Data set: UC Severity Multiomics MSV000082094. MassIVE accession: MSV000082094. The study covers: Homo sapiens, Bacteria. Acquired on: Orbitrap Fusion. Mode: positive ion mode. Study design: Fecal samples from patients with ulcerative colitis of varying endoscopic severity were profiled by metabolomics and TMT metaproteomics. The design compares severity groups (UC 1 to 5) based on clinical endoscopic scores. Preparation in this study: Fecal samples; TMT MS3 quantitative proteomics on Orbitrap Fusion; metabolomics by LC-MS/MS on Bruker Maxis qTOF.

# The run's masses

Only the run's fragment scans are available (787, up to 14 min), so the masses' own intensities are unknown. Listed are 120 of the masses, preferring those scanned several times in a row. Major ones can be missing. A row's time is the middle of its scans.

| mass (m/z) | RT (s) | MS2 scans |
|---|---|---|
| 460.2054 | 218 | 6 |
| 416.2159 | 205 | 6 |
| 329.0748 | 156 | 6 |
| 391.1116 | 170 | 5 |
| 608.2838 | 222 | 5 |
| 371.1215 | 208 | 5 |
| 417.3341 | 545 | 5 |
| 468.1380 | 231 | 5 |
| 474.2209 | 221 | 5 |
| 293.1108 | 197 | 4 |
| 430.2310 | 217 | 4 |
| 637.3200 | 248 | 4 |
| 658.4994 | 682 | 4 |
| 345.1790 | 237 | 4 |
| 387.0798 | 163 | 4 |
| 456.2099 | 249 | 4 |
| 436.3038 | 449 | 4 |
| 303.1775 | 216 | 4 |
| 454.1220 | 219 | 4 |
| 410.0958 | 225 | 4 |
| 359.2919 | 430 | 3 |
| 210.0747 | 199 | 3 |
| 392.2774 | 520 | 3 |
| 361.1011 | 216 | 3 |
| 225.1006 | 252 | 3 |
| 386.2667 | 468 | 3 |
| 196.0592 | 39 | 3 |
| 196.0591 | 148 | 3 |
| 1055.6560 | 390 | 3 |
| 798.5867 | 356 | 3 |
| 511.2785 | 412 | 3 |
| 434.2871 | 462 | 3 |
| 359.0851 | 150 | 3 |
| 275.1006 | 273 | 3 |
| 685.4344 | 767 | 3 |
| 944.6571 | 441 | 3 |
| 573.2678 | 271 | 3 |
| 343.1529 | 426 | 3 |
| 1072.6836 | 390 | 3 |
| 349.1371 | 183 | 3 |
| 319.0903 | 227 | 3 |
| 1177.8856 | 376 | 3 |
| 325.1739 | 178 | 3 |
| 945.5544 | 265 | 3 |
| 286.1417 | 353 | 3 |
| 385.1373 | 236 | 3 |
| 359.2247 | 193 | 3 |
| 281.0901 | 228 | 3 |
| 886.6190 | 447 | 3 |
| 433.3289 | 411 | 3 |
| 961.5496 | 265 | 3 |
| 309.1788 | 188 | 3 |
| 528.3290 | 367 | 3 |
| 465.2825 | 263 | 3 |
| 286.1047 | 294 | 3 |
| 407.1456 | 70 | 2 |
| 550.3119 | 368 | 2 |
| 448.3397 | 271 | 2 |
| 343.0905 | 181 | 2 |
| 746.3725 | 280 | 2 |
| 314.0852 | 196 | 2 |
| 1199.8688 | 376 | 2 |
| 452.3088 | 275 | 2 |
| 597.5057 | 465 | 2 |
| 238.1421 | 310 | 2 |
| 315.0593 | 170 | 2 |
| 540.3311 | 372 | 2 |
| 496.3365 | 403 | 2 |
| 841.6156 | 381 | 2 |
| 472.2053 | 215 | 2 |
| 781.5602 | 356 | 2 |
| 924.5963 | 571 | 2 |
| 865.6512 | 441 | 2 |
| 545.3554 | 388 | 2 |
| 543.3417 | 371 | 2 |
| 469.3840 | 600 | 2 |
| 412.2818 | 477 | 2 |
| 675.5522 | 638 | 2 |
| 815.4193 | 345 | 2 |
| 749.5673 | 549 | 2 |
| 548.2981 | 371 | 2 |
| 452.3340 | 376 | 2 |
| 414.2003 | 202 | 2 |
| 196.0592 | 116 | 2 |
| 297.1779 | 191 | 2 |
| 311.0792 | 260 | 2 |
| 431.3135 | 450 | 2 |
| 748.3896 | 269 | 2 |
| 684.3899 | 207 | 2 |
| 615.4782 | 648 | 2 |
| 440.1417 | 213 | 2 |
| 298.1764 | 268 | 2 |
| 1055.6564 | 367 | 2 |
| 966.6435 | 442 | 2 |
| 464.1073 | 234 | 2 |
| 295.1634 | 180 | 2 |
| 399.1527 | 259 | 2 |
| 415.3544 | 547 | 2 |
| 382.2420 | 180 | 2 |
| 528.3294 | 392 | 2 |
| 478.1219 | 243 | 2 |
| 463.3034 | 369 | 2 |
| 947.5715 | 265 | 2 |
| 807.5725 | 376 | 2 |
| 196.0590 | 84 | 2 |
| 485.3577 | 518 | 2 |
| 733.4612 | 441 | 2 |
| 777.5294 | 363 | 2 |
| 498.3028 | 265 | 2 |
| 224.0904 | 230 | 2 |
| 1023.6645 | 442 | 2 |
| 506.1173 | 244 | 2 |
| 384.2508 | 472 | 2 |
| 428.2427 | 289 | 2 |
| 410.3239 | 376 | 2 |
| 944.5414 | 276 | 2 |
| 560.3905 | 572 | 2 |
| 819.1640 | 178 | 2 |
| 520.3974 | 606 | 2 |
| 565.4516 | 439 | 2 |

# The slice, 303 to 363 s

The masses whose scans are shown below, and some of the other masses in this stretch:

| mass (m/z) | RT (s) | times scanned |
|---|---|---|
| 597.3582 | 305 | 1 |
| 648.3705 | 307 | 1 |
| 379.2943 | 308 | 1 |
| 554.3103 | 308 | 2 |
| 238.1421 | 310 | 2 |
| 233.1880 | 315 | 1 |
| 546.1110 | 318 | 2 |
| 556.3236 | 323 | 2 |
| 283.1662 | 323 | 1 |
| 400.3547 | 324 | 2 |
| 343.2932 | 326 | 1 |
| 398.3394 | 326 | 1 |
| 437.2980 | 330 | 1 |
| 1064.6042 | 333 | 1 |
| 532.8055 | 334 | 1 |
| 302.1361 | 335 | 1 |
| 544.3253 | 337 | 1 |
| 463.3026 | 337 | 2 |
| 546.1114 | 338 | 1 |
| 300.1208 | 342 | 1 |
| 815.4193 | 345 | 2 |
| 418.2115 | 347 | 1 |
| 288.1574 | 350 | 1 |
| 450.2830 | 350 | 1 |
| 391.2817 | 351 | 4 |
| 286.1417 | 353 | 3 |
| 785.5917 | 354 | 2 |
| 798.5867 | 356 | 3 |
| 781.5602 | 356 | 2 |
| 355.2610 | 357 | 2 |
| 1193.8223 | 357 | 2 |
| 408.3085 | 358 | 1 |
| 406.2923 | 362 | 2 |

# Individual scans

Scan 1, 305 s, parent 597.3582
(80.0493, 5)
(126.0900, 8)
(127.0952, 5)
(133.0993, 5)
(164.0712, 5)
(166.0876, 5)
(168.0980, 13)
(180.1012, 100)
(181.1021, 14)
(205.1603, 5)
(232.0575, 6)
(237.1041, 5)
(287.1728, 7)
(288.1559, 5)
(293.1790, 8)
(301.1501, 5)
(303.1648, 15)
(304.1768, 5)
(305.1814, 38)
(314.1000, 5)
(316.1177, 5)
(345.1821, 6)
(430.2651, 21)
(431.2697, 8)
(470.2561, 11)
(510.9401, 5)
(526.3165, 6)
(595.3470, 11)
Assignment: Tentatively Stercobilinogen, CCC1C(=O)NC(Cc2[nH]c(Cc3[nH]c(CC4NC(=O)C(C)C4CC)c(C)c3CCC(=O)O)c(CCC(=O)O)c2C)C1C (C33H48N4O6, [M+H]+). Class: Tetrapyrroles and derivatives. This scan alone may not settle the call.
Chance of each structure for C33H48N4O6 [M+H]+: Stercobilinogen, CCC1C(=O)NC(Cc2[nH]c(Cc3[nH]c(CC4NC(=O)C(C)C4CC)c(C)c3CCC(=O)O)c(CCC(=O)O)c2C)C1C 51%; other 49%
Fragment ions: 526.3165 C31H44NO6+ (loss of C2H5N3); 470.2561 C30H34N2O3+•; 316.1177 C17H18NO5+; 305.1814 C12H25N4O5+; 303.1648 C12H23N4O5+; 301.1501 C12H21N4O5+; 180.1012 C10H14NO2+; 168.0980 C4H14N3O4+; 80.0493 C5H6N+

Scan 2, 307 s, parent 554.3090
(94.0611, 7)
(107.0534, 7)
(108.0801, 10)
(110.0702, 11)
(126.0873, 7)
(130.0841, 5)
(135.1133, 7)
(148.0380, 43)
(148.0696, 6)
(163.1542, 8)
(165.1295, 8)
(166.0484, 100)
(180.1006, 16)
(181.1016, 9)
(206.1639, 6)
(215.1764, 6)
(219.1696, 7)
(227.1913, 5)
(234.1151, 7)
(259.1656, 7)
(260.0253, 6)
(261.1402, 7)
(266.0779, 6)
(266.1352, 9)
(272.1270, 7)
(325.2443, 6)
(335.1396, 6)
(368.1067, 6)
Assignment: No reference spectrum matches. Formula: undetermined. Fragments with one fitting formula: 163.1542 C6H19N4O+, 108.0801 C7H10N+.

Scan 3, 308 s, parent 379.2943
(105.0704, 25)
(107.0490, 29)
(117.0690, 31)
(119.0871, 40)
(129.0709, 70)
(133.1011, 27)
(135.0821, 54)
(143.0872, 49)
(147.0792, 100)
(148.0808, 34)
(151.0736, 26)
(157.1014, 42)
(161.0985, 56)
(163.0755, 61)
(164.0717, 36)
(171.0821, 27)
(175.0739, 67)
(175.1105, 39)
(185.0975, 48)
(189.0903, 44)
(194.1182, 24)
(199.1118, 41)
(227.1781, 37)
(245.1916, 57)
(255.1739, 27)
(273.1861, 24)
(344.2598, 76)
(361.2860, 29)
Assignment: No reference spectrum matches. Formula: undetermined. Precursor loses H2O to 361.2860, H2O + NH3 to 344.2598. Fragments with one fitting formula: 133.1011 C10H13+, 117.0690 C9H9+, 107.0490 C7H7O+.

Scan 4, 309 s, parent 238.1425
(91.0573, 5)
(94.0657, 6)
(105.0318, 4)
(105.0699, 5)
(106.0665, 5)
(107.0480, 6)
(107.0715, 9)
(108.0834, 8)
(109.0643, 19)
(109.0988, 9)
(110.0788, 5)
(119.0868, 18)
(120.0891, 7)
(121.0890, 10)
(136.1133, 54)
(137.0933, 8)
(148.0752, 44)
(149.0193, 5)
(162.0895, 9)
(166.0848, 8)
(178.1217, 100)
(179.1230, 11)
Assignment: C13H20NO3+; most likely C13H19NO3 as [M+H]+. No structure assigned. This scan alone may not settle the call.
Fragment ions: 178.1217 C11H16NO+ (loss of C2H4O2); 166.0848 C9H12NO2+ (loss of C4H8O); 148.0752 C9H10NO+ (loss of C4H10O2); 121.0890 C8H11N+•; 109.0643 C7H9O+; 107.0480 C7H7O+; 105.0699 C8H9+; 94.0657 C6H8N+

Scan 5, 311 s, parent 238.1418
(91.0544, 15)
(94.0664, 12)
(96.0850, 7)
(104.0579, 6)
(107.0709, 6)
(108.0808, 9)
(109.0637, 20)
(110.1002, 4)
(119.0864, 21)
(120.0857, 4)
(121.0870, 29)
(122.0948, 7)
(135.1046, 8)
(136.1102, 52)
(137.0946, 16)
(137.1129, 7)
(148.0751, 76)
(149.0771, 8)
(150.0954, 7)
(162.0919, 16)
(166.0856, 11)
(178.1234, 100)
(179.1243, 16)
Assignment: Ion formula C13H20NO3+; adduct and structure open. This scan alone may not settle the call.

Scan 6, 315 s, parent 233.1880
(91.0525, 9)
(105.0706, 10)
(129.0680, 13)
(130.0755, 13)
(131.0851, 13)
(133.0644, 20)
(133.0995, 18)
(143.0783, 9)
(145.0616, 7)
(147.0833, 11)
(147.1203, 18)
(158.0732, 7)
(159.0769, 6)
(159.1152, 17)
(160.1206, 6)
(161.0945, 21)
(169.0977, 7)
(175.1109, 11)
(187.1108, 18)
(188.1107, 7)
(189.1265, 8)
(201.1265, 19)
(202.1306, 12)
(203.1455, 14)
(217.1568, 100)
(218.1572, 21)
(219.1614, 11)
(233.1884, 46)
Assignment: Best ion formula, uncertain: C16H25O+. This spectrum alone may not be enough to confirm it.

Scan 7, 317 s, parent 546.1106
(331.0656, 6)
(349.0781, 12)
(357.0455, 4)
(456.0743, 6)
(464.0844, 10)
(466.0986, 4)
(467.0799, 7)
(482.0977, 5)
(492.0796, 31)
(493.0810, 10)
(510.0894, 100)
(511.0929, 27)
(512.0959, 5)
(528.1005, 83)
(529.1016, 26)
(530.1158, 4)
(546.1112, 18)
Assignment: Ion formula C27H20N3O10+; adduct and structure open.

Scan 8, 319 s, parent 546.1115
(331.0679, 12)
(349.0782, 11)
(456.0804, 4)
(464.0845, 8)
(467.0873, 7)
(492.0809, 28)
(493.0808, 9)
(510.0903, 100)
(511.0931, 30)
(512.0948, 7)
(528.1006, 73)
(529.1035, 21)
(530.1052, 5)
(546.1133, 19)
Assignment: C27H20N3O10+; most likely C27H19N3O10 as [M+H]+. No structure assigned.
Chance of each structure for C27H19N3O10 [M+H]+: O=C(O)c1cc(N=C2C=C(Nc3ccc(O)c(C(=O)O)c3)C(=Nc3ccc(O)c(C(=O)O)c3)C=C2O)ccc1O 17%; other 83%
Fragment ions: 546.1133 precursor; 528.1006 C27H18N3O9+ (loss of H2O); 510.0903 C27H16N3O8+ (loss of 2 H2O); 492.0809 C27H14N3O7+ (loss of 3 H2O); 467.0873 C26H15N2O7+ (loss of CH5NO3); 464.0845 C26H14N3O6+; 456.0804 C24H14N3O7+ (loss of C3H6O3); 331.0679 C16H13NO7+•

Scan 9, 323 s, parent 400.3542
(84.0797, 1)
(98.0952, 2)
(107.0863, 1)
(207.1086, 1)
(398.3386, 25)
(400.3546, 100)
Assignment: Best ion formula, uncertain: C27H46NO+.

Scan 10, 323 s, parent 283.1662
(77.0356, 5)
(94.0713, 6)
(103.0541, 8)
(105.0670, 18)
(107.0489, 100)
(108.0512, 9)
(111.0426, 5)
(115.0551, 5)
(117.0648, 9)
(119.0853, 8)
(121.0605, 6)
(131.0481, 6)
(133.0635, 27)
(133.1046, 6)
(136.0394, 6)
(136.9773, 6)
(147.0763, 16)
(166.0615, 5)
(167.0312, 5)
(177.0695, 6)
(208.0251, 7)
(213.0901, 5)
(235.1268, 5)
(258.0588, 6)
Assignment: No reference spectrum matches. Ranked ion formulas (unconfirmed): C19H23O2+ 0.13. Fragments with one fitting formula: 147.0763 C5H11N2O3+, 119.0853 C9H11+, 107.0489 C7H7O+, 103.0541 C8H7+.

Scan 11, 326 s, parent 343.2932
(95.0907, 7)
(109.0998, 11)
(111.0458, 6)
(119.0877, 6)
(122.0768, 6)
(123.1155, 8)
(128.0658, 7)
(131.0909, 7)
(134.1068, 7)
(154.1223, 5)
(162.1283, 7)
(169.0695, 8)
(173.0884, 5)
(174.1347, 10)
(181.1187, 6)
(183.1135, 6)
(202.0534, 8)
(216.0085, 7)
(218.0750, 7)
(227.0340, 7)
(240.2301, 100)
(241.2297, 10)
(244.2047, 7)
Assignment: Best ion formula, uncertain: C19H39N2O3+.

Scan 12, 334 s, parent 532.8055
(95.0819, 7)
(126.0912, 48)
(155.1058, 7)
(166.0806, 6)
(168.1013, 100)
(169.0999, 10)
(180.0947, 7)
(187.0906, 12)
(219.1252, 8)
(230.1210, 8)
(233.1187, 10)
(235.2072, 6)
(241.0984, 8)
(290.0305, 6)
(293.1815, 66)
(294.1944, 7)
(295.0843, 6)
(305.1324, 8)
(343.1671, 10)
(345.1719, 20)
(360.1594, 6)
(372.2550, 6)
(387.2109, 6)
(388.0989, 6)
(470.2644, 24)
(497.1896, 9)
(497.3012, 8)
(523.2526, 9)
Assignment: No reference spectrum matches. Formula: undetermined. Fragments with one fitting formula: 126.0912 C7H12NO+.

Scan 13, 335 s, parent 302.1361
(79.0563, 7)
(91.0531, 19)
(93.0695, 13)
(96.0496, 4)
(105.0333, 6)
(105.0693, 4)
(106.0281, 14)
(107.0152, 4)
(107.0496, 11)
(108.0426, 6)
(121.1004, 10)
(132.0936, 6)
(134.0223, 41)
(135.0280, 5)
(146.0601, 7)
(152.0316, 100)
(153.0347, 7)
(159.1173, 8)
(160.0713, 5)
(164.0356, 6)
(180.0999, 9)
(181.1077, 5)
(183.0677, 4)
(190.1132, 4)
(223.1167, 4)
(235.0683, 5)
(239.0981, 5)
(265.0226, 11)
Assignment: C17H20NO4+; most likely C17H19NO4 as [M+H]+. No structure assigned. Much of the strong signal is not assigned to this ion.

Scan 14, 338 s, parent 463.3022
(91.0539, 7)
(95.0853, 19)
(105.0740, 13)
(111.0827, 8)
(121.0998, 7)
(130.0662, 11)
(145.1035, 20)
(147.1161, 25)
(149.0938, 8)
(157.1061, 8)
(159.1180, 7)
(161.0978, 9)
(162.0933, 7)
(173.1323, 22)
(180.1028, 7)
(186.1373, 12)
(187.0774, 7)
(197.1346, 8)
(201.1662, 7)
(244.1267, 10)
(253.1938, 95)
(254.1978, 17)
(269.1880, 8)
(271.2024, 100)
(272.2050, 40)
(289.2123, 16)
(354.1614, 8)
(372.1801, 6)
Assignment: C27H43O6+; most likely C27H42O6 as [M+H]+. No structure assigned. Much of the strong signal is not assigned to this ion.

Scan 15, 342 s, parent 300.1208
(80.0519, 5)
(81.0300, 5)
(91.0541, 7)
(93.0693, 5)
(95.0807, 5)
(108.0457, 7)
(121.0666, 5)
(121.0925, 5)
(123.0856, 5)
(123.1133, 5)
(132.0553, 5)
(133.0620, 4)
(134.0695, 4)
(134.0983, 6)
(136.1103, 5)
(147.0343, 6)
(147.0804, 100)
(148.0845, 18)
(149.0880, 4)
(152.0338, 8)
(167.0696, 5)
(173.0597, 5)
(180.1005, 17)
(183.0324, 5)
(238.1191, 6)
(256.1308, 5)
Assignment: C17H18NO4+; most likely C17H17NO4 as [M+H]+. No structure assigned.
Fragment ions: 180.1005 C10H14NO2+; 173.0597 C11H9O2+; 167.0696 C9H11O3+; 152.0338 C7H6NO3+; 147.0804 C10H11O+; 93.0693 C7H9+; 91.0541 C7H7+

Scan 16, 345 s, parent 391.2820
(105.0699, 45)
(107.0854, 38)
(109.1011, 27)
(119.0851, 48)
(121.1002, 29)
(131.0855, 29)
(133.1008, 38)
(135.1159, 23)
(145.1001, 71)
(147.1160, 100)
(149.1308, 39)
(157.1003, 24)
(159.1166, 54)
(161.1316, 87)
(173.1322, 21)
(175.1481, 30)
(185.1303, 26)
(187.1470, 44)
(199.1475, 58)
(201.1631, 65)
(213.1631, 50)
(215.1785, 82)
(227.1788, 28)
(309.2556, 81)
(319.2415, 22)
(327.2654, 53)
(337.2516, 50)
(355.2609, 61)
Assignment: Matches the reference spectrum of 12-Ketolithocholic acid. Formula C24H38O4, ion [M+H]+, structure CC(CCC(=O)O)C1CCC2C3CCC4CC(O)CCC4(C)C3CC(=O)C12C. Compound class: Steroids and steroid derivatives.
Fragment ions: 355.2609 C24H35O2+ (loss of 2 H2O); 337.2516 C24H33O+ (loss of 3 H2O); 319.2415 C24H31+; 309.2556 C23H33+; 227.1788 C17H23+; 215.1785 C16H23+; 213.1631 C16H21+; 201.1631 C15H21+; 199.1475 C15H19+; 187.1470 C14H19+; 175.1481 C13H19+; 173.1322 C13H17+; 161.1316 C12H17+; 159.1166 C12H15+; 157.1003 C12H13+; 147.1160 C11H15+; 145.1001 C11H13+; 135.1159 C10H15+; 133.1008 C10H13+; 131.0855 C10H11+; 121.1002 C9H13+; 119.0851 C9H11+; 109.1011 C8H13+; 107.0854 C8H11+; 105.0699 C8H9+

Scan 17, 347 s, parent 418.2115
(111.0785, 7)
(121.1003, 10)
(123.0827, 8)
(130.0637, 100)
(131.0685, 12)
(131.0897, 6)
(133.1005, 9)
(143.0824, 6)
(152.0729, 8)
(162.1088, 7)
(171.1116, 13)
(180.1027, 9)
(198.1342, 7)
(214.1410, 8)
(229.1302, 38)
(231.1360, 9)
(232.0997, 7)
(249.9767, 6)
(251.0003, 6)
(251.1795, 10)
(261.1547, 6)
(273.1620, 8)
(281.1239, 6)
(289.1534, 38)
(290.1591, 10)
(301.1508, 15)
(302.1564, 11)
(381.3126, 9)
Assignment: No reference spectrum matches. Formula: undetermined. Fragments with one fitting formula: 133.1005 C10H13+, 121.1003 C9H13+.

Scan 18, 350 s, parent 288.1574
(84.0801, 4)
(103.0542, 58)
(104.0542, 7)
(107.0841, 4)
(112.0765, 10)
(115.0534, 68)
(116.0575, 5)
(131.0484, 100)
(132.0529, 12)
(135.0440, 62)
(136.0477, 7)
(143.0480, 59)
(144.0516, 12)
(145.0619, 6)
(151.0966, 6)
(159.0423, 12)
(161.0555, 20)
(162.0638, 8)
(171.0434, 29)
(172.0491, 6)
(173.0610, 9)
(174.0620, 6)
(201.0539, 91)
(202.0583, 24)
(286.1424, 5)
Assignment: Ion formula C17H22NO3+; adduct and structure open. Class: Benzodioxoles.
Fragment ions: 201.0539 C12H9O3+ (loss of C5H13N); 171.0434 C11H7O2+; 143.0480 C10H7O+; 135.0440 C8H7O2+; 131.0484 C9H7O+; 115.0534 C9H7+; 103.0542 C8H7+; 84.0801 C5H10N+

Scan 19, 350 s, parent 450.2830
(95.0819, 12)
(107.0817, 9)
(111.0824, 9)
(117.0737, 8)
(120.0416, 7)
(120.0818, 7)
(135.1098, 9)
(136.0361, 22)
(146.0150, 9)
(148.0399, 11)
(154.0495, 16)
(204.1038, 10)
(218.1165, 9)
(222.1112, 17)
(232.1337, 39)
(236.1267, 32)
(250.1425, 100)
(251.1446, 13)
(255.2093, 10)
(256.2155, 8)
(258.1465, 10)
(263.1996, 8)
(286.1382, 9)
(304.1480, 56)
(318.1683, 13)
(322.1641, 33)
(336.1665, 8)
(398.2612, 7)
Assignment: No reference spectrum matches. Formula: undetermined. Fragments with one fitting formula: 154.0495 C7H8NO3+, 107.0817 C3H11N2O2+.

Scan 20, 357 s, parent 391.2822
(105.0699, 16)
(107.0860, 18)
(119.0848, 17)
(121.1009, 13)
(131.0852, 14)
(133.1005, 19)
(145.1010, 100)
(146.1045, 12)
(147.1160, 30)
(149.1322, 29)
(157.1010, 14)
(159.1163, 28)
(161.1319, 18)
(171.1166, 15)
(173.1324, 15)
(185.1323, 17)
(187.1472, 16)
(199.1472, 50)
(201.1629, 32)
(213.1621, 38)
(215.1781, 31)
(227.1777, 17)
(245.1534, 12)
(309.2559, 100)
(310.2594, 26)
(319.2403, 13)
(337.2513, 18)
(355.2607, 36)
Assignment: Putatively 12-Ketolithocholic acid (C24H38O4, [M+H]+): CC(CCC(=O)O)C1CCC2C3CCC4CC(O)CCC4(C)C3CC(=O)C12C. Compound class: Lipids and lipid-like molecules / Steroids and steroid derivatives.
Fragment ions: 355.2607 C24H35O2+ (loss of 2 H2O); 337.2513 C24H33O+ (loss of 3 H2O); 319.2403 C24H31+; 309.2559 C23H33+; 245.1534 C16H21O2+; 215.1781 C16H23+; 201.1629 C15H21+; 199.1472 C15H19+; 187.1472 C14H19+; 185.1323 C14H17+; 173.1324 C13H17+; 171.1166 C13H15+; 161.1319 C12H17+; 159.1163 C12H15+; 157.1010 C12H13+; 149.1322 C11H17+; 147.1160 C11H15+; 145.1010 C11H13+; 133.1005 C10H13+; 131.0852 C10H11+; 121.1009 C9H13+; 119.0848 C9H11+; 107.0860 C8H11+; 105.0699 C8H9+

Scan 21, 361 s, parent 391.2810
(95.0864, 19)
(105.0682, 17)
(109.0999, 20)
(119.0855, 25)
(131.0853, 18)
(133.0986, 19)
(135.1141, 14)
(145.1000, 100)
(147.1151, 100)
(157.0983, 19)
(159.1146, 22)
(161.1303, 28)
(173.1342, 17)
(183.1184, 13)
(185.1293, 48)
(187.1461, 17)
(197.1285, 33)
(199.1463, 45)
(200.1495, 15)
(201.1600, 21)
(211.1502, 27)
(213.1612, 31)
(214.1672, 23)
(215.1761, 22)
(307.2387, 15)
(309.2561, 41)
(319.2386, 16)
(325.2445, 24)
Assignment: Ion formula C24H39O4+; adduct and structure open. This scan alone may not settle the call. Much of the strong signal is not assigned to this ion.

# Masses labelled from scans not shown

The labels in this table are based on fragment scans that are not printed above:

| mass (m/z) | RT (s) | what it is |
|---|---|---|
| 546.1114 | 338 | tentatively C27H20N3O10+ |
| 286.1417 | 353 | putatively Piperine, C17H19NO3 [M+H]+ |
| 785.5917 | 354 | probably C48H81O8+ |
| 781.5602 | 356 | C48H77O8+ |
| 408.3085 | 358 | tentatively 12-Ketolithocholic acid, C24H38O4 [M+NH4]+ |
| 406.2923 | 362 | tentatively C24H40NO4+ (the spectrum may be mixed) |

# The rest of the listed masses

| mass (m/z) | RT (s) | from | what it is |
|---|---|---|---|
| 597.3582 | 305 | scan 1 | tentatively Stercobilinogen, C33H48N4O6 [M+H]+ |
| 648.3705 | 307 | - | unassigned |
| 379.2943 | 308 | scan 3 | unassigned |
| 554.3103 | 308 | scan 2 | unassigned |
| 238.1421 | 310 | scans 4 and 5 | probably C13H19NO3 [M+H]+ |
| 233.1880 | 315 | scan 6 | tentatively C16H25O+ |
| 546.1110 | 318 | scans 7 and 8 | probably C27H19N3O10 [M+H]+ |
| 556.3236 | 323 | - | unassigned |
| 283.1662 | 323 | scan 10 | unassigned |
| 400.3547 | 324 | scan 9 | tentatively C27H46NO+ |
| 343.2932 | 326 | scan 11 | tentatively C19H39N2O3+ |
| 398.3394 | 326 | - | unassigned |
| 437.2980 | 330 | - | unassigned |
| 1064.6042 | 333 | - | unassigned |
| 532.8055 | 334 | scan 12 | unassigned |
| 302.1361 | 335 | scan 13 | probably C17H19NO4 [M+H]+ (the spectrum may be mixed) |
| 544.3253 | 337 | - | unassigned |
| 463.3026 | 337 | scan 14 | probably C27H42O6 [M+H]+ (the spectrum may be mixed) |
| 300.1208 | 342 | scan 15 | probably C17H17NO4 [M+H]+ |
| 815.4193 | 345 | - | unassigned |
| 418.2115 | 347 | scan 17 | unassigned |
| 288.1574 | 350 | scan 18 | C17H22NO3+ |
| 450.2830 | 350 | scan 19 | unassigned |
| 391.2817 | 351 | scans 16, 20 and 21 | putatively 12-Ketolithocholic acid, C24H38O4 [M+H]+ |
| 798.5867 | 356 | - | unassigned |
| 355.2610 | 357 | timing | probably [M+H-2H2O]+ of the molecule that gives 408.3085 (tentatively 12-Ketolithocholic acid) |
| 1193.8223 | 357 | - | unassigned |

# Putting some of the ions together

- At 358 s, 2 masses probably come from one molecule, tentatively 12-Ketolithocholic acid (C24H38O4): 408.3085 [M+NH4]+ and 355.2610 [M+H-2H2O]+.